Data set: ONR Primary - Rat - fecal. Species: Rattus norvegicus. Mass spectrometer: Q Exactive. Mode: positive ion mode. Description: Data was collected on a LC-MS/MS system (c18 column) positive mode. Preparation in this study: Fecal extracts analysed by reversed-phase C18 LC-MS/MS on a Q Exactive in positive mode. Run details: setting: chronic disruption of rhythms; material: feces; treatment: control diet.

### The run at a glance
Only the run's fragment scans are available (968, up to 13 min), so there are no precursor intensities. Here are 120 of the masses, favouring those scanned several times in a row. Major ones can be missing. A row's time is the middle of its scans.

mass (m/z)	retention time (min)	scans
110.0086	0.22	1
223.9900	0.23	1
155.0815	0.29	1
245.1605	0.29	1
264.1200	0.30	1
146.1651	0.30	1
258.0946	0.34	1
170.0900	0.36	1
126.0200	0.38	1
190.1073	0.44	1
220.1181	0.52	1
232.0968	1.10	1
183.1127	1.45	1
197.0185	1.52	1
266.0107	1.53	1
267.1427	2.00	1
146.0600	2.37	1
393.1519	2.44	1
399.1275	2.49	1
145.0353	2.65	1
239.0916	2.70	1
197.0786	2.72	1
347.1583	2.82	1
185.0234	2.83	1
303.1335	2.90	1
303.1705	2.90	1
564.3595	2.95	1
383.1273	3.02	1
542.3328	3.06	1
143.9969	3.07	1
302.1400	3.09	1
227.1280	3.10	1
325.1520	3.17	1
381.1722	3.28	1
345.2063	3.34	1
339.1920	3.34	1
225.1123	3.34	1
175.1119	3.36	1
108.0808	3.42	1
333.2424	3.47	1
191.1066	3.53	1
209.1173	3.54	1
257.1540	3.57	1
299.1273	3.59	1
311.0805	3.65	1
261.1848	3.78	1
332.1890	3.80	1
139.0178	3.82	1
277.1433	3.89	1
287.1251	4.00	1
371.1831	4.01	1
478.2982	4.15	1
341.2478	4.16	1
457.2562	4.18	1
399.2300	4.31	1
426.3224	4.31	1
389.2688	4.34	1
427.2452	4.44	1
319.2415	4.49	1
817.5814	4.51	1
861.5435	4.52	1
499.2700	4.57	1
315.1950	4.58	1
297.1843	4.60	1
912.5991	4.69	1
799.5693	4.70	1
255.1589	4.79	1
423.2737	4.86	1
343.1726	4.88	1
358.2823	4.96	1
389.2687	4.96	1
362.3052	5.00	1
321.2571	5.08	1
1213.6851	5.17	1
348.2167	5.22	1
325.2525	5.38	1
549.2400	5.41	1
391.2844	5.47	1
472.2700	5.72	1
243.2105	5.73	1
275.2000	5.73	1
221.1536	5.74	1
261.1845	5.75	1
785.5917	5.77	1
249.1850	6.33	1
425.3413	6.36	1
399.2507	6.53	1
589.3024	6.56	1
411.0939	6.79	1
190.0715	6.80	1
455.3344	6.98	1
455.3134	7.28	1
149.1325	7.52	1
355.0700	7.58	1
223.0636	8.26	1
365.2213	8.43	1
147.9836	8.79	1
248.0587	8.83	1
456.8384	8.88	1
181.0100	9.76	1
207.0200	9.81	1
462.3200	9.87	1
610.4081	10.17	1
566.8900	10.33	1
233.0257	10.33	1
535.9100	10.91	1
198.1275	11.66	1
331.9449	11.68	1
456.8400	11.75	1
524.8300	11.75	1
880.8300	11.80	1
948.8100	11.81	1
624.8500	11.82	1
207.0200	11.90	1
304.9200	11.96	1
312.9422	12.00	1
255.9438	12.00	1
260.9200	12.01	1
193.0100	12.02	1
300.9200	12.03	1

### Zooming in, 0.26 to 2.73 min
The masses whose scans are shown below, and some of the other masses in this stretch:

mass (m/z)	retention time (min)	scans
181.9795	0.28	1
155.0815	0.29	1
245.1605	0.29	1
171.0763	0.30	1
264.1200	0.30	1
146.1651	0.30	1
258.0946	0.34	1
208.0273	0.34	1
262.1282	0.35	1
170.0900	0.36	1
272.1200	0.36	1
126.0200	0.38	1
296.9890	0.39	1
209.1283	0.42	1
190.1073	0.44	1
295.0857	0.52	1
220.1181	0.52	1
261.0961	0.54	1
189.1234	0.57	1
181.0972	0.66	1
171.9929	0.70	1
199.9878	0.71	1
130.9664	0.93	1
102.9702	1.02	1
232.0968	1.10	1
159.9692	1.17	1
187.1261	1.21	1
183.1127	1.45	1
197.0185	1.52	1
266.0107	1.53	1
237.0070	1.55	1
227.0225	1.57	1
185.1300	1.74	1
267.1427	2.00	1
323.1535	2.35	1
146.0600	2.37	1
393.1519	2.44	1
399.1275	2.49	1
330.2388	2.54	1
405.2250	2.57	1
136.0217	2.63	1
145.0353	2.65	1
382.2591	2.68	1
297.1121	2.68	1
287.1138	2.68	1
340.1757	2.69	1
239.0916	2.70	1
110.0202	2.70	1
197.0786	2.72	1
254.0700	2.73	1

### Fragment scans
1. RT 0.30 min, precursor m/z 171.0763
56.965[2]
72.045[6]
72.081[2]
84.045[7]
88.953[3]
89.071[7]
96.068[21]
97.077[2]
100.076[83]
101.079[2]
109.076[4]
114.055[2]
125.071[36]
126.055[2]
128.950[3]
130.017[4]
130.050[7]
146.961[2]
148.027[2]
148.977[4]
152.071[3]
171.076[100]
Ion formula C7H11N2O3+; adduct and structure open.
Peak assignments:
- 72.045 = C3H6NO+ (loss of C4H5NO2)
- 84.045 = C4H6NO+ (loss of C3H5NO2)
- 89.071 = C3H9N2O+ (loss of C4H2O2)
- 100.076 = C5H10NO+ (loss of C2HNO2)
- 109.076 = C6H9N2+ (loss of CH2O3)
- 125.071 = C6H9N2O+ (loss of CH2O2)
- 130.050 = C5H8NO3+ (loss of C2H3N)
- 171.076 = C7H11N2O3+ precursor

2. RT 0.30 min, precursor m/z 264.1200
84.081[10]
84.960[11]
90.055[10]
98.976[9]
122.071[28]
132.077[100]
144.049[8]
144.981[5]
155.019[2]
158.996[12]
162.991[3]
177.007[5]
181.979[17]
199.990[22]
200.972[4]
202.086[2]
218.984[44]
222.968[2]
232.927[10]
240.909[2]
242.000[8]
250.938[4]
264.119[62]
Neutral losses: C5H8O4 to 132.077. Low-mass fragments fit 90.055 C3H8NO2+, 84.081 C5H10N+. No confident formula. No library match.

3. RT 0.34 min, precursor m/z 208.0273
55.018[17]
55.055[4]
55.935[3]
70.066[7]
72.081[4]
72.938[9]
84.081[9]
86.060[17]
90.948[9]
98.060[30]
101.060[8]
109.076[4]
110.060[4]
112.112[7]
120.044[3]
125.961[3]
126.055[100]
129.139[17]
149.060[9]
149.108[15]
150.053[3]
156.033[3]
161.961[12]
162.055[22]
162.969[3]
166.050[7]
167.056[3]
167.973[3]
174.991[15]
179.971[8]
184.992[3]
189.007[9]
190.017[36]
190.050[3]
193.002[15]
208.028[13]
Ion formula C6H10NO5S+; adduct and structure open.
Peak assignments:
- 55.018 = C3H3O+
- 70.066 = C4H8N+
- 84.081 = C5H10N+
- 86.060 = C4H8NO+
- 98.060 = C5H8NO+
- 101.060 = C5H9O2+
- 110.060 = C6H8NO+ (loss of H2O4S)
- 126.055 = C6H8NO2+ (loss of H2O3S)
- 161.961 = C4H2O5S+•
- 190.017 = C6H8NO4S+ (loss of H2O)
- 208.028 = C6H10NO5S+ precursor

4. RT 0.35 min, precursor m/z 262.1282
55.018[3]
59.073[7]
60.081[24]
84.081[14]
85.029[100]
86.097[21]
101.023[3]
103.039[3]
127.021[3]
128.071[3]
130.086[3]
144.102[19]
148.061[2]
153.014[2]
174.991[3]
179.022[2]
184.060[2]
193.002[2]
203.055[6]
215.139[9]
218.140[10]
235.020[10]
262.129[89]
Fragments are those of a acylcarnitine. Mass fits CAR 4:1;O2, C11H19NO6, as [M+H]+.
Peak assignments:
- 60.081 = C3H10N+
- 84.081 = C5H10N+
- 85.029 = C4H5O2+
- 86.097 = C5H12N+
- 144.102 = C7H14NO2+
- 203.055 = C8H11O6+ (loss of C3H9N)
- 218.140 = C10H20NO4+ (loss of CO2)
- 262.129 = C11H20NO6+ precursor

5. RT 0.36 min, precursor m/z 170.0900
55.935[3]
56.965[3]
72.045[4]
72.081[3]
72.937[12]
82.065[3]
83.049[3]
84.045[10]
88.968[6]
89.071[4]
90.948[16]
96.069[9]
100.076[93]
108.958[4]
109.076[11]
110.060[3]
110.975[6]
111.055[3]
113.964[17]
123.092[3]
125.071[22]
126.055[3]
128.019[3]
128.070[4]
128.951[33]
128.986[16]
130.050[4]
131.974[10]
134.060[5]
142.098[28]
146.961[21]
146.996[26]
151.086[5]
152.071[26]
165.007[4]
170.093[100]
No confident formula. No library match.

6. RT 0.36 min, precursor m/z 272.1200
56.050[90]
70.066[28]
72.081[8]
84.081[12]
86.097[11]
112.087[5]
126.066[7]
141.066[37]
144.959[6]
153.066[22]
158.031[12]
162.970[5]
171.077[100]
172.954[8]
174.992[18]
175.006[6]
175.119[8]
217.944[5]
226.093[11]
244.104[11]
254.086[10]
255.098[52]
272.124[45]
Low-mass fragments fit 72.081 C4H10N+, 70.066 C4H8N+, 56.050 C3H6N+. No confident formula. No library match.

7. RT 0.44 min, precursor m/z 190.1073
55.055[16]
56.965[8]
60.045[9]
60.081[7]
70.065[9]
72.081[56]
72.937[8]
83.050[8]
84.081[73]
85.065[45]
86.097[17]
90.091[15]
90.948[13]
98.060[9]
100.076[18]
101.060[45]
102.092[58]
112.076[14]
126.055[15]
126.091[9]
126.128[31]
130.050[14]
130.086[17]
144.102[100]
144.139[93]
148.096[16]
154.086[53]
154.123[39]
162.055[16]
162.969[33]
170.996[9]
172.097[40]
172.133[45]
Ion formula C8H16NO4+; adduct and structure open. Likely class: Carboxylic acids and derivatives.
Peak assignments:
- 55.055 = C4H7+
- 60.045 = C2H6NO+
- 60.081 = C3H10N+
- 70.065 = C4H8N+
- 72.081 = C4H10N+
- 83.050 = C5H7O+
- 84.081 = C5H10N+
- 85.065 = C5H9O+
- 86.097 = C5H12N+
- 90.091 = C4H12NO+
- 98.060 = C5H8NO+ (loss of C3H8O3)
- 100.076 = C5H10NO+ (loss of C3H6O3)
- 101.060 = C5H9O2+ (loss of C3H7NO2)
- 102.092 = C5H12NO+ (loss of C3H4O3)
- 112.076 = C6H10NO+ (loss of C2H6O3)
- 126.055 = C6H8NO2+
- 126.091 = C7H12NO+ (loss of CH2O2 + H2O)
- 130.050 = C5H8NO3+ (loss of C3H8O)
- 130.086 = C6H12NO2+ (loss of C2H4O2)
- 144.102 = C7H14NO2+ (loss of CH2O2)
- 148.096 = C6H14NO3+ (loss of C2H2O)
- 154.086 = C8H12NO2+ (loss of 2 H2O)
- 172.097 = C8H14NO3+ (loss of H2O)

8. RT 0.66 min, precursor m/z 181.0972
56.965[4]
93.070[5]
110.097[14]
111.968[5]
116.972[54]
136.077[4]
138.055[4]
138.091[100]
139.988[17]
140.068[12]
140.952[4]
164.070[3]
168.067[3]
Ion formula C9H13N2O2+; adduct and structure open. Likely class: Benzene and substituted derivatives.
Peak assignments:
- 93.070 = C7H9+ (loss of C2H4N2O2)
- 110.097 = C7H12N+ (loss of C2HNO2)
- 138.091 = C8H12NO+ (loss of HNCO)

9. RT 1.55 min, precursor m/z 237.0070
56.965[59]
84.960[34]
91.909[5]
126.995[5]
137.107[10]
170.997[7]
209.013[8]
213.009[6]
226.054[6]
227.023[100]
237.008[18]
Likely calcium adduct ion: CaC9H9O5+.

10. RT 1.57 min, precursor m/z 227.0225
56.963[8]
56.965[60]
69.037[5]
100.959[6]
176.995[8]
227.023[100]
Reads as inorganic or metal-containing ion.

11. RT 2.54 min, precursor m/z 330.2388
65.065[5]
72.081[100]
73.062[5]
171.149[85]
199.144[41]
C16H32N3O4+; most likely C16H31N3O4 as [M+H]+. No structure assigned.
Peak assignments:
- 72.081 = C4H10N+
- 171.149 = C9H19N2O+
- 199.144 = C10H19N2O2+

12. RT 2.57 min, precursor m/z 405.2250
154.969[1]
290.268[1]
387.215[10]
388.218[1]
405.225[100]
Ion formula C21H34NaO6+; adduct and structure open.
Peak assignments:
- 387.215 = C21H32NaO5+ (loss of H2O)
- 405.225 = C21H34NaO6+ precursor
Candidates for C21H34O6 [M+Na]+, with the chance of each:
- 16% Bicycloalternarene B, CC(=CCCC(C)(O)C1CC2=C(CCC(O)C2=O)O1)CCC(O)C(C)(C)O
- 7% Bicycloalternarene A, CC(C)=CCCC(C)(O)C(O)CCC(C)(O)C1CC2=C(CCC(O)C2=O)O1
- 77% something else

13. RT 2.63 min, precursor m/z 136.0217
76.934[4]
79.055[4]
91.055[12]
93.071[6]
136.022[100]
Ion formula probably C7H6NS+.

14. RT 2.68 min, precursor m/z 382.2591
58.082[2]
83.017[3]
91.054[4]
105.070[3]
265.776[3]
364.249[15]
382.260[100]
Ion formula probably C21H36NO5+.
Peak assignments:
- 91.054 = C7H7+
- 105.070 = C8H9+
- 364.249 = C21H34NO4+ (loss of H2O)
- 382.260 = C21H36NO5+ precursor
Candidates for C21H35NO5 [M+H]+, with the chance of each:
- 11% COC1CC(O)C2C(CN(C)C3C4CC5OCOC5CC4CCC23)C1OC
- 8% O=C(O)CCCCCCC1C(=NO)CC(O)C1C=CC(O)CC1CCCC1
- 8% CCCCCC(C)(O)C=CC1C(=NO)CC(O)C1CC=CCCCC(=O)O
- 3% CN1CC2(C)CCC(O)C3(C1)C2C(O)CC12CCC(CC13)C(O)(CO)C2O
- 70% something else

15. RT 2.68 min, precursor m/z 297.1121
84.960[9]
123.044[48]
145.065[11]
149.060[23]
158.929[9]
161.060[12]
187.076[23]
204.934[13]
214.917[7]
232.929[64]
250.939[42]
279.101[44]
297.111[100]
C18H17O4+; most likely C18H16O4 as [M+H]+. No structure assigned.
Peak assignments:
- 123.044 = C7H7O2+
- 145.065 = C10H9O+
- 149.060 = C9H9O2+
- 161.060 = C10H9O2+
- 187.076 = C12H11O2+
- 279.101 = C18H15O3+ (loss of H2O)
- 297.111 = C18H17O4+ precursor

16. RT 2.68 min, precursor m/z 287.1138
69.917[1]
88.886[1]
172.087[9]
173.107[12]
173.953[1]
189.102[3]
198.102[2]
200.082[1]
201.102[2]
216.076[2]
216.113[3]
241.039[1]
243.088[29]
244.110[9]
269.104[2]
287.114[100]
[M+H]+ of C14H14N4O3; best candidate, uncertain: 10-(2-hydroxyethyl)-7,8-dimethylbenzo[g]pteridine-2,4-dione, Cc1cc2nc3c(=O)[nH]c(=O)nc-3n(CCO)c2cc1C. Likely class: Pteridines and derivatives.
Peak assignments:
- 172.087 = C10H10N3+
- 173.107 = C11H13N2+
- 189.102 = C11H13N2O+ (loss of C3H2N2O2)
- 198.102 = C12H12N3+ (loss of C2H3NO3)
- 200.082 = C11H10N3O+ (loss of C3H5NO2)
- 201.102 = C12H13N2O+ (loss of C2H2N2O2)
- 216.076 = C11H10N3O2+ (loss of C3H5NO)
- 216.113 = C12H14N3O+ (loss of C2HNO2)
- 243.088 = C12H11N4O2+ (loss of C2H4O)
- 269.104 = C14H13N4O2+ (loss of H2O)
- 287.114 = C14H15N4O3+ precursor
Candidates for C14H14N4O3 [M+H]+, with the chance of each:
- 66% 10-(2-hydroxyethyl)-7,8-dimethylbenzo[g]pteridine-2,4-dione, Cc1cc2nc3c(=O)[nH]c(=O)nc-3n(CCO)c2cc1C
- 34% something else

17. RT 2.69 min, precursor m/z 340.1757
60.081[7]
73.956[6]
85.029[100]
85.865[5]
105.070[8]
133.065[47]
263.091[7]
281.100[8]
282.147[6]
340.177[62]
Ion formula C17H26NO6+; adduct and structure open. Likely class: Fatty Acyls.
Peak assignments:
- 60.081 = C3H10N+
- 85.029 = C4H5O2+
- 105.070 = C8H9+
- 133.065 = C9H9O+
- 263.091 = C14H15O5+
- 340.177 = C17H26NO6+ precursor

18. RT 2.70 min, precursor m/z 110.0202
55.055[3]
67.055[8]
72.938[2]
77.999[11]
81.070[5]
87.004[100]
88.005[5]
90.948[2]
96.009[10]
Reads as inorganic or metal-containing ion. A better scan would help confirm this.

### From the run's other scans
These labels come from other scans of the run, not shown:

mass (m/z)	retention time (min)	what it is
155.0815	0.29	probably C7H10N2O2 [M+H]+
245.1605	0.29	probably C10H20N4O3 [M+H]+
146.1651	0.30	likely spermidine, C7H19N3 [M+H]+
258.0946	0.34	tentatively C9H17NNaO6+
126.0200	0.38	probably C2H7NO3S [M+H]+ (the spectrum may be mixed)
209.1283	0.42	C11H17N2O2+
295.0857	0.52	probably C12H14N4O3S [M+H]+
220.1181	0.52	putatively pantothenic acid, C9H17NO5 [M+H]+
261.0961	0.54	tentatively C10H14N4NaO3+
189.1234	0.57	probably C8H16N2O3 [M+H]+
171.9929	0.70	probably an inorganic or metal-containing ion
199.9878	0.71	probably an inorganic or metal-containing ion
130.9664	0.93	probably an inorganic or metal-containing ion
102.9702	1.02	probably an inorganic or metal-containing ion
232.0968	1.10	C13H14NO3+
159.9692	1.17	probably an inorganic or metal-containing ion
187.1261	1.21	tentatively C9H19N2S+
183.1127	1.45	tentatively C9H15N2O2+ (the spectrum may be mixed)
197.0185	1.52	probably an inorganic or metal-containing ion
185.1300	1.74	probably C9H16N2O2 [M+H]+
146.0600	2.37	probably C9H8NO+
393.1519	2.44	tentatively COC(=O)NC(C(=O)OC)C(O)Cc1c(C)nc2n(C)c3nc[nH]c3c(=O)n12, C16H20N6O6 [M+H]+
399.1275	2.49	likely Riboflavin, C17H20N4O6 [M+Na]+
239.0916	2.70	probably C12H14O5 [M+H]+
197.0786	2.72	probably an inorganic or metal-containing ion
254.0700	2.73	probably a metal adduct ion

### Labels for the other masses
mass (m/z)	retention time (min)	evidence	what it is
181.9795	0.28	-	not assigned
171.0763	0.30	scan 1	C7H11N2O3+
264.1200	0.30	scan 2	not assigned
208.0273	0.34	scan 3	C6H10NO5S+
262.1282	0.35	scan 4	CAR 4:1;O2, C11H19NO6 [M+H]+
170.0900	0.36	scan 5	not assigned
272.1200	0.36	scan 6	not assigned
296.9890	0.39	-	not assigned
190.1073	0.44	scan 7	C8H16NO4+
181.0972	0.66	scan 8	C9H13N2O2+
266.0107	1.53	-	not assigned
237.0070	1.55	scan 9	probably a calcium adduct ion
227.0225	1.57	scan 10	probably an inorganic or metal-containing ion
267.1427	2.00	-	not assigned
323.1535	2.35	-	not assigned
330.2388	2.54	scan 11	probably C16H31N3O4 [M+H]+
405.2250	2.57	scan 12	C21H34NaO6+
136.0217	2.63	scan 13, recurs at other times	tentatively C7H6NS+ (perhaps background, or a peak's tail)
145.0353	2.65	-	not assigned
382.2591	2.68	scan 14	tentatively C21H36NO5+
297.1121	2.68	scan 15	probably C18H16O4 [M+H]+
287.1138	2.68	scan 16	tentatively 10-(2-hydroxyethyl)-7,8-dimethylbenzo[g]pteridine-2,4-dione, C14H14N4O3 [M+H]+
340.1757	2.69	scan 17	C17H26NO6+
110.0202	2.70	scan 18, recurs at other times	probably an inorganic or metal-containing ion (perhaps background, or a peak's tail)